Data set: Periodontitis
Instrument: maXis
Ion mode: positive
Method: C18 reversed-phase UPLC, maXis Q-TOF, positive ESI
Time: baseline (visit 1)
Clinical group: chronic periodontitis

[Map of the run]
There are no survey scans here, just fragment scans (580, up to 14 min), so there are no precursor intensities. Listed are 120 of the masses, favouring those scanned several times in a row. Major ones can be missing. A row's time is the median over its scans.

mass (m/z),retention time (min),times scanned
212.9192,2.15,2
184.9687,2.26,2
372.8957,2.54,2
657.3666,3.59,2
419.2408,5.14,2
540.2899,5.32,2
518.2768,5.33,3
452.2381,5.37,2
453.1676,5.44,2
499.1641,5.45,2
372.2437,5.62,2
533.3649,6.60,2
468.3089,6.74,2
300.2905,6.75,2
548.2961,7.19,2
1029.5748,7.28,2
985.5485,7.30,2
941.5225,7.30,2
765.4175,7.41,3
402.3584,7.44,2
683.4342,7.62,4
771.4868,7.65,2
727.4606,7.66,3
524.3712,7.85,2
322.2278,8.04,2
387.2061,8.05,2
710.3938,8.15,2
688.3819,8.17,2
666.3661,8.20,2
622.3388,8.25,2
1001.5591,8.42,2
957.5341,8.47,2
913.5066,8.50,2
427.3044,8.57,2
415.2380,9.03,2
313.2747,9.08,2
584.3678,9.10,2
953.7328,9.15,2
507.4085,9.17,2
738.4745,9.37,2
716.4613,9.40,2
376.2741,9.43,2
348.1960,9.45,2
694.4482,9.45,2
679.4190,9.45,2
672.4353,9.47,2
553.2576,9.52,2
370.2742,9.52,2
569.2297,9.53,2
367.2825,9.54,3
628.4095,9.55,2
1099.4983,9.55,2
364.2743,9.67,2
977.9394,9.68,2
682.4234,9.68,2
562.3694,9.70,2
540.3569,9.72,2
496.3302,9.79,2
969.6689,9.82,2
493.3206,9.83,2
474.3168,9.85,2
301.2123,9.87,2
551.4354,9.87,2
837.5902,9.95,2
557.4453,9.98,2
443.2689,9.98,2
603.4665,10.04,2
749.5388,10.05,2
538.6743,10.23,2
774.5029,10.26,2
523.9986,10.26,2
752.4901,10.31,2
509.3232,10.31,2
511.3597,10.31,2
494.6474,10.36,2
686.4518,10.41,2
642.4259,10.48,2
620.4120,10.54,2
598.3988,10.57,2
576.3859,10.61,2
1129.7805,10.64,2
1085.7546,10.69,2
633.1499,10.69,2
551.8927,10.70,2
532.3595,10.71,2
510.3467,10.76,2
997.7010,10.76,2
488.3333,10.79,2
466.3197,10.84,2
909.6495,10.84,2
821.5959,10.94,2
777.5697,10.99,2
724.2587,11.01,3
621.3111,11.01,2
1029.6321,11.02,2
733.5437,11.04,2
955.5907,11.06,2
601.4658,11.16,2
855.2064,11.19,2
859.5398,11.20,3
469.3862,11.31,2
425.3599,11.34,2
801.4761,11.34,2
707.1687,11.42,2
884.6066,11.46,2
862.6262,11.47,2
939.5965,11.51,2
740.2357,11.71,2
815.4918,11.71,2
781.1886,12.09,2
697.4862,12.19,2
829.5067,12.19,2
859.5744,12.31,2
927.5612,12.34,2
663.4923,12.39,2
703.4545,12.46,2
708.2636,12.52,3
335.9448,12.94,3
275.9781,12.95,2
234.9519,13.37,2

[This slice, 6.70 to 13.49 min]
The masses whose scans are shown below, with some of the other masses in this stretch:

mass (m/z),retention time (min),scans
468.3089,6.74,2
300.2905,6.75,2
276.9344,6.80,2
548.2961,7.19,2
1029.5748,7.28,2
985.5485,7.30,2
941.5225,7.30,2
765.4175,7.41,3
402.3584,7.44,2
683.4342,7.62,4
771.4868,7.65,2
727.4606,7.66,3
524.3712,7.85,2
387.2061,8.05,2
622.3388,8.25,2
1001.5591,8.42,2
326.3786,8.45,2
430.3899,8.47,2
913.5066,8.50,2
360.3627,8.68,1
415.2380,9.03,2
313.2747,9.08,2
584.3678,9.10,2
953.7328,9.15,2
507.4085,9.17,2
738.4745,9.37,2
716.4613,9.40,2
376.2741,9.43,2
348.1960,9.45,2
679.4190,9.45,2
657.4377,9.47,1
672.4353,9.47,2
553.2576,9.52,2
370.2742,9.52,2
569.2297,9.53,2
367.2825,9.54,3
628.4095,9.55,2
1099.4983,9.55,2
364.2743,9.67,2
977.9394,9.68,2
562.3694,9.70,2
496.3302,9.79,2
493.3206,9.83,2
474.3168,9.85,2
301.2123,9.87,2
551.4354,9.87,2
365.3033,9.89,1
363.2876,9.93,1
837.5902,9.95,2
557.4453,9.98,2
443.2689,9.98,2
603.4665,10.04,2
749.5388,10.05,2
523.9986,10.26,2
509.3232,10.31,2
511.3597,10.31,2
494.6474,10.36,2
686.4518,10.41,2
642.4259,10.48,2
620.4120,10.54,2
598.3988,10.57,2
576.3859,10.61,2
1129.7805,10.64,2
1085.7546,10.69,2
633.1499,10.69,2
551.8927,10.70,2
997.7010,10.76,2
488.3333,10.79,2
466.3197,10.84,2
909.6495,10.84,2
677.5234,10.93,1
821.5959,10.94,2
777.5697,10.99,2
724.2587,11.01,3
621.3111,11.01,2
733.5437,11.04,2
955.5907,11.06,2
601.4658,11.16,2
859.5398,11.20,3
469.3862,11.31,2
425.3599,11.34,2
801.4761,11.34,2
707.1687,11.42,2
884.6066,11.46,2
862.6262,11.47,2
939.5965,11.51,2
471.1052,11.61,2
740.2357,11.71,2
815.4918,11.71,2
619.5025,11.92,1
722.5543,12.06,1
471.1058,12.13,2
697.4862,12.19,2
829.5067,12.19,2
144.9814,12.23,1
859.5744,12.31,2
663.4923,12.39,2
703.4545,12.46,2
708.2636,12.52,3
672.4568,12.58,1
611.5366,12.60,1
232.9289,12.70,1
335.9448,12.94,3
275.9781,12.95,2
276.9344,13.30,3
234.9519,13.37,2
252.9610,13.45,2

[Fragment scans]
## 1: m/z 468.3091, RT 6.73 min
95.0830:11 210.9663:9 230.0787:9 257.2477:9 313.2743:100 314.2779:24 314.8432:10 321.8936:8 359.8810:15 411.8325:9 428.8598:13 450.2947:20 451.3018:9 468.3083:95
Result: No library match. Tentative formulas, best first: C22H47NO7P+ 0.50; C24H42N3O6+ 0.28. Assuming C22H47NO7P+: fragments: 450.2947 C22H45NO6P+, 313.2743 C19H37O3+, 257.2477 C16H33O2+, 230.0787 C6H17NO6P+.

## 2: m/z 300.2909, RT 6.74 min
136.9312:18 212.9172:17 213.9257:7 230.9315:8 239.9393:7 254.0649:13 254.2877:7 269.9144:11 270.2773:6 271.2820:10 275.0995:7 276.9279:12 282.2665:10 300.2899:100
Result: Ion formula probably C18H38NO2+. This scan alone may not settle the call.

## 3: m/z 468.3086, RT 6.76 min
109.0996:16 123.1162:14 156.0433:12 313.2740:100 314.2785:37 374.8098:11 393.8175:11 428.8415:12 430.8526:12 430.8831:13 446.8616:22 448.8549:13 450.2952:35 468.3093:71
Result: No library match. Tentative formulas, best first: C24H42N3O6+ 0.46. Losses from the precursor: H2O to 450.2952.

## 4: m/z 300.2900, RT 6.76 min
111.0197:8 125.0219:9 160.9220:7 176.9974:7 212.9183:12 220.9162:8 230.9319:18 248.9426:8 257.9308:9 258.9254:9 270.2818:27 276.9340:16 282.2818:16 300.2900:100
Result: Ion formula probably C18H38NO2+.

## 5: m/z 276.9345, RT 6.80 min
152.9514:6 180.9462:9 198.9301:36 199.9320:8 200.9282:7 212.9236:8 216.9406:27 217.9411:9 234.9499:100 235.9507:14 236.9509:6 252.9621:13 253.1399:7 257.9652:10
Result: Likely inorganic or metal-containing ion.

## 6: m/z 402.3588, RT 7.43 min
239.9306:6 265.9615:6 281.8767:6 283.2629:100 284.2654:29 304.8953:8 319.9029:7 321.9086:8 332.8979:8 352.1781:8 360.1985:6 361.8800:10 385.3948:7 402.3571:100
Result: Tentatively 2-hexadecanoyloxyethyl-bis(2-hydroxyethyl)-methylazanium, CCCCCCCCCCCCCCCC(=O)OCC[N+](C)(CCO)CCO or a related isomer (C23H48NO4, [M]+). This scan alone may not settle the call.
Assigned peaks: 283.2629: C18H35O2+; 402.3571: C23H48NO4+ precursor

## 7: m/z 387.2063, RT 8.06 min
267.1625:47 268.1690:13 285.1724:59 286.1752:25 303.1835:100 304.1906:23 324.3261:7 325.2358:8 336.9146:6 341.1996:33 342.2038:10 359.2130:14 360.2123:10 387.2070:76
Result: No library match. Tentative formulas, best first: C17H31N4O4S+ 0.16. Losses from the precursor: CO to 359.2130, CH2O2 to 341.1996.

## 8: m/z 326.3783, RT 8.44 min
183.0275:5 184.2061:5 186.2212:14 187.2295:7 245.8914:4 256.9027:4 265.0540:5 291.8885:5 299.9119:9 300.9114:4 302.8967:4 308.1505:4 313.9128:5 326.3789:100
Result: Tentatively Didecyl-dimethylammonium, CCCCCCCCCC[N+](C)(C)CCCCCCCCCC or a related isomer (C22H48N, [M]+).

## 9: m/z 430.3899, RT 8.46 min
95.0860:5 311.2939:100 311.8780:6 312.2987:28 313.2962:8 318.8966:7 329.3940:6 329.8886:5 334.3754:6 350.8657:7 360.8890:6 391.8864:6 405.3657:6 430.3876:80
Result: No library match. Tentative formulas, best first: C25H52NO4+ 0.11.

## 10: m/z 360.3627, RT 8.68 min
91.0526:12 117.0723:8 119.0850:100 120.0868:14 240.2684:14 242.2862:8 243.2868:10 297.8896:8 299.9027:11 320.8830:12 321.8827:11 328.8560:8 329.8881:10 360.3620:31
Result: Ion formula probably C25H46N+.
Assigned peaks: 119.0850: C9H11+; 240.2684: C16H34N+; 242.2862: C16H36N+; 360.3620: C25H46N+ precursor

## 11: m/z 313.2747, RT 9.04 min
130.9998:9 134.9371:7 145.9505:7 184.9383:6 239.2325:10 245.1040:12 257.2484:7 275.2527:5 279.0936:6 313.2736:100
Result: Ion formula probably C19H37O3+. This scan alone may not settle the call.

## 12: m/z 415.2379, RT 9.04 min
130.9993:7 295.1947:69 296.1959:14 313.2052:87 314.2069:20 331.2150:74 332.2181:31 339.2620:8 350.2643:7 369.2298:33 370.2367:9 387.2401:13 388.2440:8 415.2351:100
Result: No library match. Tentative formulas, best first: C19H35N4O4S+ 0.17.

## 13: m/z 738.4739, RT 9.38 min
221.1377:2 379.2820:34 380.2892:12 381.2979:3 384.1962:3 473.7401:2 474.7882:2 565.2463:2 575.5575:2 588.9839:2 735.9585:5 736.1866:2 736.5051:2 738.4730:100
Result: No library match. Tentative formulas, best first: C47H64NO6+ 0.10.

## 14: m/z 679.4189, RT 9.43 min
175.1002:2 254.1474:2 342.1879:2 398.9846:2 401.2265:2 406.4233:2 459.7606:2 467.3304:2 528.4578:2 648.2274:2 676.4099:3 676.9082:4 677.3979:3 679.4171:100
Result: Composition C39H60NaO8+; not identified further. This ion alone may not settle the call.

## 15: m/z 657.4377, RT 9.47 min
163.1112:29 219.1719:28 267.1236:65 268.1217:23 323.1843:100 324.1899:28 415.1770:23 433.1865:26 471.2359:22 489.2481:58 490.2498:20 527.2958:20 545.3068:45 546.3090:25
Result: [M+H]+ of C39H60O8; best candidate, uncertain: CC(C)(C)c1cc(CCC(=O)OCC(CO)(CO)COC(=O)CCc2cc(C(C)(C)C)c(O)c(C(C)(C)C)c2)cc(C(C)(C)C)c1O. Class: Benzene and substituted derivatives.
Assigned peaks: 163.1112: C11H15O+; 267.1236: C14H19O5+; 323.1843: C18H27O5+; 415.1770: C23H27O7+; 433.1865: C23H29O8+; 471.2359: C27H35O7+; 489.2481: C27H37O8+; 527.2958: C31H43O7+; 545.3068: C31H45O8+
Possible structures for C39H60O8 [M+H]+ (probability): 0.57 CC(C)(C)c1cc(CCC(=O)OCC(CO)(CO)COC(=O)CCc2cc(C(C)(C)C)c(O)c(C(C)(C)C)c2)cc(C(C)(C)C)c1O; 0.04 CC(C)(C)c1cc(CCC(=O)OCC(C)(COC(=O)CCc2cc(C(C)(C)C)c(O)c(C(C)(C)C)c2)C(O)O)cc(C(C)(C)C)c1O; 0.39 not listed

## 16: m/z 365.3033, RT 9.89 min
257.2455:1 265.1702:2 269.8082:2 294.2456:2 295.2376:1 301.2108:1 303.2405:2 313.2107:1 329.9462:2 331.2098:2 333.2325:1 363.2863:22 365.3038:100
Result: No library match. Tentative formulas, best first: C23H41O3+ 0.19.

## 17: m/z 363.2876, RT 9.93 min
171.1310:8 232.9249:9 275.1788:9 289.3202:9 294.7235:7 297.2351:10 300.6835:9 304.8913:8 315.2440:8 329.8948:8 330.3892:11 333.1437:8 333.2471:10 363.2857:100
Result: Ion formula probably C21H40NaO3+. This ion alone may not settle the call.

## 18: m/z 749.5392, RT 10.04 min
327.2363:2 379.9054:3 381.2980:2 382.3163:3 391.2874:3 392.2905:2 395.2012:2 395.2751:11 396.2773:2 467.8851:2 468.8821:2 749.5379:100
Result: Ion formula probably C40H78O10P+. This scan alone may not settle the call.
Assigned peaks: 327.2363: C22H31O2+; 381.2980: C23H41O4+; 391.2874: C24H39O4+; 749.5379: C40H78O10P+ precursor

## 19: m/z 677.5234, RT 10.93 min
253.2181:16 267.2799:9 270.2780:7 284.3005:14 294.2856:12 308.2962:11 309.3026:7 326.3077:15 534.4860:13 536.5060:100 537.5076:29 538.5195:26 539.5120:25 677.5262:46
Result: Tentatively the lipid PE-Cer 34:1;O3 (C36H73N2O7P, [M+H]+).
Assigned peaks: 253.2181: C16H29O2+; 267.2799: C17H35N2+; 270.2780: C17H36NO+; 308.2962: C20H38NO+; 326.3077: C20H40NO2+; 536.5060: C34H66NO3+; 538.5195: C34H68NO3+; 677.5262: C36H74N2O7P+ precursor

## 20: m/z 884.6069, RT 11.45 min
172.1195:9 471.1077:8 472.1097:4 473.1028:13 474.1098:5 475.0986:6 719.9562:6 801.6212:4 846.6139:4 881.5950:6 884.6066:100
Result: Ion formula probably C46H87NNaO13+. This scan alone may not settle the call.

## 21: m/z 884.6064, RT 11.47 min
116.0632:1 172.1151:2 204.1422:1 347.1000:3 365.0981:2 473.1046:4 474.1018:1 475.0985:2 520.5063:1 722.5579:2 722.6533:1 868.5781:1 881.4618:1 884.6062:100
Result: Ion formula probably C46H87NNaO13+.

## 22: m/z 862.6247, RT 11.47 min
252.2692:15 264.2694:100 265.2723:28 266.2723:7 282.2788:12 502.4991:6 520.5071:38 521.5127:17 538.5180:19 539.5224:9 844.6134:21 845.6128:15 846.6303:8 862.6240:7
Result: Lipid Hex2Cer 18:1;O2/16:0 (C46H87NO13, [M+H]+), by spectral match. Class: dihexosylceramide.
Assigned peaks: 252.2692: C17H34N+; 264.2694: C18H34N+; 282.2788: C18H36NO+; 502.4991: C34H64NO+; 520.5071: C34H66NO2+; 538.5180: C34H68NO3+; 844.6134: C46H86NO12+ (loss of H2O); 862.6240: C46H88NO13+ precursor

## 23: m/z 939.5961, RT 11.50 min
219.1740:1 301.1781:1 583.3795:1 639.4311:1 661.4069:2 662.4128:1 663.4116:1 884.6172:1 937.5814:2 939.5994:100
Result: Ion formula probably C56H84NaO10+.

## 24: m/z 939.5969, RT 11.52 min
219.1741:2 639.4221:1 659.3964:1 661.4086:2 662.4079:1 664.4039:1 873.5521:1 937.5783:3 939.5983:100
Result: Ion formula probably C56H84NaO10+. This scan alone may not settle the call.

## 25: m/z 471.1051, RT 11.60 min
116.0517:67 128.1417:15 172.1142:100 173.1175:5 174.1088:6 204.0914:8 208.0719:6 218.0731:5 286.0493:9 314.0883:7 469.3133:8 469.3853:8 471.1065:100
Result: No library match. Tentative formulas, best first: C19H23N2O10S+ 0.08.

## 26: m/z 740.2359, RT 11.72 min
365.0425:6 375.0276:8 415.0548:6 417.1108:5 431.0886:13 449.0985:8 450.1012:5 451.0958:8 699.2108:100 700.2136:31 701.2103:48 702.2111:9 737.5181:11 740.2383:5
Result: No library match. Tentative formulas, best first: C40H38NO13+ 0.13; C33H42NO18+ 0.11.

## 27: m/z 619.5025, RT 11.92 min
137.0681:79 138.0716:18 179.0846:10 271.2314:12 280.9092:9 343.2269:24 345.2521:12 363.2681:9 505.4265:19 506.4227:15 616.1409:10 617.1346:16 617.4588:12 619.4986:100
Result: Ion C35H68N2NaO5+, likely [M+Na]+ of C35H68N2O5; structure open. Class: Carboxylic acids and derivatives. This ion alone may not settle the call.
Assigned peaks: 137.0681: C5H10N2NaO+; 343.2269: C17H31N2O5+; 345.2521: C19H34N2NaO2+; 619.4986: C35H68N2NaO5+ precursor

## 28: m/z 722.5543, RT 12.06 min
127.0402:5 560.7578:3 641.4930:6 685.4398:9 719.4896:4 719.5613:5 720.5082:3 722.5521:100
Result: Composition C40H77NNaO8+; not identified further. This ion alone may not settle the call.

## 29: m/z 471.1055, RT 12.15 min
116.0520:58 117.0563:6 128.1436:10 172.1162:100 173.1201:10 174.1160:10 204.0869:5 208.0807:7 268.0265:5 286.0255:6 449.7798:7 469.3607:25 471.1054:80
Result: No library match. Tentative formulas, best first: C19H23N2O10S+ 0.14.

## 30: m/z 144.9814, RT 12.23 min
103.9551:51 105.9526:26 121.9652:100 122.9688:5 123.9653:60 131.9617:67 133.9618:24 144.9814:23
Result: Likely inorganic or metal-containing ion.

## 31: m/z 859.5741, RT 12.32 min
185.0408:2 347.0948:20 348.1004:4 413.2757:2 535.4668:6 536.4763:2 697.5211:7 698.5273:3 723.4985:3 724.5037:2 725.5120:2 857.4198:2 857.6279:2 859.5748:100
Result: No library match. No confident formula. Losses from the precursor: C6H10O5 to 697.5211, C12H20O10 to 535.4668.

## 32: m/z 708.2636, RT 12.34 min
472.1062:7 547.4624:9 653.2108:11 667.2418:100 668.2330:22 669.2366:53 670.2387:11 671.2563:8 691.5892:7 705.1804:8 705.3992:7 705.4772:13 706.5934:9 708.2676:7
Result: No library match. Tentative formulas, best first: C37H42NO13+ 0.09.

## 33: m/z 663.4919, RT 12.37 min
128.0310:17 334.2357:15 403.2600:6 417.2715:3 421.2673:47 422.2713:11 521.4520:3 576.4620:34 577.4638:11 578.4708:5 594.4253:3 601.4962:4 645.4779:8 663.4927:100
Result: Tentatively Topostin D (D640), CCCCCCCCCCCCCC(CC(=O)NCC(=O)NC(CO)C(=O)O)OC(=O)CCCCCCCCCCCC(C)C or a related isomer (C36H68N2O7, [M+Na]+). Class: Carboxylic acids and derivatives.
Assigned peaks: 128.0310: C3H7NNaO3+; 403.2600: C21H36N2NaO4+; 417.2715: C22H38N2NaO4+; 421.2673: C21H38N2NaO5+; 578.4708: C33H65NNaO5+ (loss of C3H3NO2); 601.4962: C35H66N2NaO4+ (loss of CH2O3); 645.4779: C36H66N2NaO6+ (loss of H2O); 663.4927: C36H68N2NaO7+ precursor

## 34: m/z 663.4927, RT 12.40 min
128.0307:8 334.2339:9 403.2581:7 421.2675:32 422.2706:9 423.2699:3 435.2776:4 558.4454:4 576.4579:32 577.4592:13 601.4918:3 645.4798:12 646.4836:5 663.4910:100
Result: Tentatively Topostin D (D640), CCCCCCCCCCCCCC(CC(=O)NCC(=O)NC(CO)C(=O)O)OC(=O)CCCCCCCCCCCC(C)C or a related isomer (C36H68N2O7, [M+Na]+). Class: Carboxylic acids and derivatives.
Assigned peaks: 128.0307: C3H7NNaO3+; 334.2339: C18H33NNaO3+; 403.2581: C21H36N2NaO4+; 421.2675: C21H38N2NaO5+; 558.4454: C33H61NNaO4+; 601.4918: C35H66N2NaO4+ (loss of CH2O3); 645.4798: C36H66N2NaO6+ (loss of H2O); 663.4910: C36H68N2NaO7+ precursor

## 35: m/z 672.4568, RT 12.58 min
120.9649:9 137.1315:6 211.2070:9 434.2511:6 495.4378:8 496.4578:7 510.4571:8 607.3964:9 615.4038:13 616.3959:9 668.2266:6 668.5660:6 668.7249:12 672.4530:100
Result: Tentatively the lipid PE 29:0 (C34H68NO8P, [M+Na]+).
Assigned peaks: 211.2070: C14H27O+; 615.4038: C31H61NaO8P+ (loss of C3H7N); 616.3959: C30H60NNaO8P+ (loss of C4H8); 672.4530: C34H68NNaO8P+ precursor

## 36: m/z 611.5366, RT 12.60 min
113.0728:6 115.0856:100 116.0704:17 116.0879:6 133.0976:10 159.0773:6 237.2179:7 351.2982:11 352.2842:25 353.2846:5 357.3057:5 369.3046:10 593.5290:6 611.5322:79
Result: Ion C36H71N2O5+, likely [M+H]+ of C36H70N2O5; structure open. Class: Carboxylic acids and derivatives.
Assigned peaks: 113.0728: C5H9N2O+; 115.0856: C5H11N2O+; 116.0704: C5H10NO2+; 133.0976: C5H13N2O2+; 159.0773: C6H11N2O3+; 351.2982: C21H39N2O2+; 352.2842: C21H38NO3+; 369.3046: C22H41O4+; 593.5290: C36H69N2O4+ (loss of H2O); 611.5322: C36H71N2O5+ precursor
Possible structures for C36H70N2O5 [M+H]+ (probability): 0.08 CCCCCCCCCCCCCC(CC(=O)NC(CCCN)C(=O)O)OC(=O)CCCCCCCCCCCC(C)C (in silico); 0.03 CCCCCCCCCCCCCCC(=O)OC(CCCCCCCCCCCCC)CC(=O)NC(CCCN)C(=O)O (in silico); 0.03 CC(C)CCCCCCCCCCCC(=O)OC(CCCCCCCCCCC(C)C)CC(=O)NC(CCCN)C(=O)O (in silico); 0.86 not listed

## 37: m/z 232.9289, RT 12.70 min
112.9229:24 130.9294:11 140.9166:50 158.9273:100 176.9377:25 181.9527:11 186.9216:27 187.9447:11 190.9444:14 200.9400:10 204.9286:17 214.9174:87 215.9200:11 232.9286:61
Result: Likely inorganic or metal-containing ion. This scan alone may not settle the call.

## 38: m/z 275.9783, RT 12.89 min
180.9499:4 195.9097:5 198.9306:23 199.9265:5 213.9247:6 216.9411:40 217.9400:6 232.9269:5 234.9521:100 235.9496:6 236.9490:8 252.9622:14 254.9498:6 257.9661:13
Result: Likely inorganic or metal-containing ion.

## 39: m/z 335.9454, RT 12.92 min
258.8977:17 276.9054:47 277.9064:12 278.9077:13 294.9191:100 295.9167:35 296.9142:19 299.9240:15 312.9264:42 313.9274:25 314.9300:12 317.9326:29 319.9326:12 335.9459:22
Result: Likely inorganic or metal-containing ion.

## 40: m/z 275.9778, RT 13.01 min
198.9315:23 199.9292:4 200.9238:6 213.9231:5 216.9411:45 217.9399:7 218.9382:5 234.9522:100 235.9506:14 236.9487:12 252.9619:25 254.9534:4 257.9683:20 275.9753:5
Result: Likely inorganic or metal-containing ion.

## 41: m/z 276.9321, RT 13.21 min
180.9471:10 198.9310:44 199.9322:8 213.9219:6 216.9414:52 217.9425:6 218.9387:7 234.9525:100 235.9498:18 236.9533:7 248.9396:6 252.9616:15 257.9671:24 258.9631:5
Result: Likely inorganic or metal-containing ion.

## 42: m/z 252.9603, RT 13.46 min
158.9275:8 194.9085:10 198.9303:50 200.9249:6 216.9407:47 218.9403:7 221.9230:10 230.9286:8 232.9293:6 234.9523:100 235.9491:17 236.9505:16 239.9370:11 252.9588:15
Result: Likely inorganic or metal-containing ion.

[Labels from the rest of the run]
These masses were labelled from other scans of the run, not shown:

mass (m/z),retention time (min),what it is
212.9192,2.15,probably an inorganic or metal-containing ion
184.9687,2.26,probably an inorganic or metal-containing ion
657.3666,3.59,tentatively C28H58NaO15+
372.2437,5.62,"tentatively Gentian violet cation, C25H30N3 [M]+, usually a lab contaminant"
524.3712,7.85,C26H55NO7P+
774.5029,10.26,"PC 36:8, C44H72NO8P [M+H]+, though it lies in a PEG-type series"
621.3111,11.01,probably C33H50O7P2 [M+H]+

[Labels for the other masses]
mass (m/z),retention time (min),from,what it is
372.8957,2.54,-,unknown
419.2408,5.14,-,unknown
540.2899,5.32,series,"likely a PEG-type polymer or detergent, in a series with steps of C2H4O"
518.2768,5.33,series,"likely a PEG-type polymer or detergent, in a series with steps of C2H4O"
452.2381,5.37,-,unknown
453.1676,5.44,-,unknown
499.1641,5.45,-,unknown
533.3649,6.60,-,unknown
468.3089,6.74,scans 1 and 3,unknown
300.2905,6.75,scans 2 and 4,tentatively C18H38NO2+
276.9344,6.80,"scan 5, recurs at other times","probably an inorganic or metal-containing ion (perhaps background, or a peak's tail)"
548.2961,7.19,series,"likely a PEG-type polymer or detergent, in a series with steps of C2H4O"
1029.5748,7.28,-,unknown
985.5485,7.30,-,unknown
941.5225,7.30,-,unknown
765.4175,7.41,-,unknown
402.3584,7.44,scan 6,"tentatively 2-hexadecanoyloxyethyl-bis(2-hydroxyethyl)-methylazanium or an isomer, C23H48NO4 [M]+, usually a lab contaminant"
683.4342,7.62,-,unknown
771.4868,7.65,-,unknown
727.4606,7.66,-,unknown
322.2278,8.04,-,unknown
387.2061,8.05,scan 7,unknown
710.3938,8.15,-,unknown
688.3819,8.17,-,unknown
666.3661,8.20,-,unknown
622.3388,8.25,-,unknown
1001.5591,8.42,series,"likely a PEG-type polymer or detergent, in a series with steps of C2H4O"
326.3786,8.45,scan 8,"tentatively Didecyl-dimethylammonium or an isomer, C22H48N [M]+, usually a lab contaminant"
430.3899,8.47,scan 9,unknown
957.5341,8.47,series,"likely a PEG-type polymer or detergent, in a series with steps of C2H4O"
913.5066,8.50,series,"likely a PEG-type polymer or detergent, in a series with steps of C2H4O"
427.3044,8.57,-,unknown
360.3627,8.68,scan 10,tentatively C25H46N+
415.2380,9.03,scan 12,unknown
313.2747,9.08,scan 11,tentatively C19H37O3+
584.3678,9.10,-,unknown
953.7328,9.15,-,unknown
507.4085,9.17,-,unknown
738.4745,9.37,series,"likely a PEG-type polymer or detergent, in a series with steps of C2H4O"
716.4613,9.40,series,"likely a PEG-type polymer or detergent, in a series with steps of C2H4O"
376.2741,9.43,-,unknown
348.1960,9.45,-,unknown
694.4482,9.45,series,"likely a PEG-type polymer or detergent, in a series with steps of C2H4O"
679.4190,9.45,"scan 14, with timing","probably [M+Na]+ of the molecule that gives 657.4377 (C39H60O8), usually a lab contaminant"
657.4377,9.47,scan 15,"tentatively CC(C)(C)c1cc(CCC(=O)OCC(CO)(CO)COC(=O)CCc2cc(C(C)(C)C)c(O)c(C(C)(C)C)c2)cc(C(C)(C)C)c1O, C39H60O8 [M+H]+, usually a lab contaminant"
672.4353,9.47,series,"likely a PEG-type polymer or detergent, in a series with steps of C2H4O"
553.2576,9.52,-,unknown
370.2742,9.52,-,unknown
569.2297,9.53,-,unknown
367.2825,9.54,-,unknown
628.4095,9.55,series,"likely a PEG-type polymer or detergent, in a series with steps of C2H4O"
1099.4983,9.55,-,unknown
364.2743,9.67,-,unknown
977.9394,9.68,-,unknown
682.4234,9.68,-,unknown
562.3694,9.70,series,"likely a PEG-type polymer or detergent, in a series with steps of C2H4O"
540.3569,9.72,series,"likely a PEG-type polymer or detergent, in a series with steps of C2H4O"
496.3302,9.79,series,"likely a PEG-type polymer or detergent, in a series with steps of C2H4O"
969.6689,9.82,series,"likely a PEG-type polymer or detergent, in a series with steps of C2H4O"
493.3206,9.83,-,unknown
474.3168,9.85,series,"likely a PEG-type polymer or detergent, in a series with steps of C2H4O"
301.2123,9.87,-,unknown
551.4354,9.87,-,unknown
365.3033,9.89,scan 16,unknown
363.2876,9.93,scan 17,tentatively C21H40NaO3+
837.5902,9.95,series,"likely a PEG-type polymer or detergent, in a series with steps of C2H4O"
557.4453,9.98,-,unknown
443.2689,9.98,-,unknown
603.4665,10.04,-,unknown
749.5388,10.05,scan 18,"tentatively C40H78O10P+, in a PEG-type series, so probably a contaminant"
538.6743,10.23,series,"likely a PEG-type polymer or detergent, in a series with steps of C2H4O"
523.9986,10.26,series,"likely a PEG-type polymer or detergent, in a series with steps of C2H4O"
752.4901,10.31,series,"likely a PEG-type polymer or detergent, in a series with steps of C2H4O"
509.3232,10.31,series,"likely a PEG-type polymer or detergent, in a series with steps of C2H4O"
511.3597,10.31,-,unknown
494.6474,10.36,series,"likely a PEG-type polymer or detergent, in a series with steps of C2H4O"
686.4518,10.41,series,"likely a PEG-type polymer or detergent, in a series with steps of C2H4O"
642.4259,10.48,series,"likely a PEG-type polymer or detergent, in a series with steps of C2H4O"
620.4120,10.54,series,"likely a PEG-type polymer or detergent, in a series with steps of C2H4O"
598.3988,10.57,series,"likely a PEG-type polymer or detergent, in a series with steps of C2H4O"
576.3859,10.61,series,"likely a PEG-type polymer or detergent, in a series with steps of C2H4O"
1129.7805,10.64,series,"likely a PEG-type polymer or detergent, in a series with steps of C2H4O"
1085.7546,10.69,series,"likely a PEG-type polymer or detergent, in a series with steps of C2H4O"
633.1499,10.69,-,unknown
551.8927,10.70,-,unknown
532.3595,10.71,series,"likely a PEG-type polymer or detergent, in a series with steps of C2H4O"
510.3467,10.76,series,"likely a PEG-type polymer or detergent, in a series with steps of C2H4O"
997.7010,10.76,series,"likely a PEG-type polymer or detergent, in a series with steps of C2H4O"
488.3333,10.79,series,"likely a PEG-type polymer or detergent, in a series with steps of C2H4O"
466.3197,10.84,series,"likely a PEG-type polymer or detergent, in a series with steps of C2H4O"
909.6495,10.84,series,"likely a PEG-type polymer or detergent, in a series with steps of C2H4O"
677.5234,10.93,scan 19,"tentatively PE-Cer 34:1;O3, C36H73N2O7P [M+H]+"
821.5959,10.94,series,"likely a PEG-type polymer or detergent, in a series with steps of C2H4O"
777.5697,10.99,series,"likely a PEG-type polymer or detergent, in a series with steps of C2H4O"
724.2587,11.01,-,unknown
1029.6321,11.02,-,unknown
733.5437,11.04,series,"likely a PEG-type polymer or detergent, in a series with steps of C2H4O"
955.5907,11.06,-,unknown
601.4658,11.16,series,"likely a PEG-type polymer or detergent, in a series with steps of C2H4O"
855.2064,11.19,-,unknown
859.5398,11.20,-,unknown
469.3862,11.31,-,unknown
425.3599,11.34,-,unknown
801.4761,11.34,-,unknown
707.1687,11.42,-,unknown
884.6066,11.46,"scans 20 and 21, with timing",probably [M+Na]+ of the molecule that gives 862.6262 (putatively Hex2Cer 18:1;O2/16:0)
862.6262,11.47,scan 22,"putatively Hex2Cer 18:1;O2/16:0, C46H87NO13 [M+H]+"
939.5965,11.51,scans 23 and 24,tentatively C56H84NaO10+
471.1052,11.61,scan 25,unknown
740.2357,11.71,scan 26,unknown
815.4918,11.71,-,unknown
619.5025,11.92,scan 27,probably C35H68N2O5 [M+Na]+
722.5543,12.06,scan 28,probably C40H77NNaO8+
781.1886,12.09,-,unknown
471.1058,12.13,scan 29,unknown
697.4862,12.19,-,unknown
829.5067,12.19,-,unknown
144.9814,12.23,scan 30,probably an inorganic or metal-containing ion
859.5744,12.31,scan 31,unknown
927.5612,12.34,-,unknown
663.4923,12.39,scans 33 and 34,"tentatively Topostin D (D640) or an isomer, C36H68N2O7 [M+Na]+"
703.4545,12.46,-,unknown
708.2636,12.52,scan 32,unknown
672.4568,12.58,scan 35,"tentatively PE 29:0, C34H68NO8P [M+Na]+"
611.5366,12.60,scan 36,probably C36H70N2O5 [M+H]+
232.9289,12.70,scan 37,probably an inorganic or metal-containing ion
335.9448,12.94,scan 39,probably an inorganic or metal-containing ion
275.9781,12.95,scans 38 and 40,probably an inorganic or metal-containing ion
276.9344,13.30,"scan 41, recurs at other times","probably an inorganic or metal-containing ion (perhaps background, or a peak's tail)"
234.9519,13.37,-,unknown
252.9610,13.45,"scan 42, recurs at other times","probably an inorganic or metal-containing ion (perhaps background, or a peak's tail)"

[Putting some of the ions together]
- At 9.47 min, 2 masses probably come from one molecule, tentatively CC(C)(C)c1cc(CCC(=O)OCC(CO)(CO)COC(=O)CCc2cc(C(C)(C)C)c(O)c(C(C)(C)C)c2)cc(C(C)(C)C)c1O (C39H60O8), usually a lab contaminant: 657.4377 [M+H]+ and 679.4190 [M+Na]+.
- At 11.47 min, 2 masses probably come from one molecule, putatively Hex2Cer 18:1;O2/16:0 (C46H87NO13): 862.6262 [M+H]+ and 884.6066 [M+Na]+.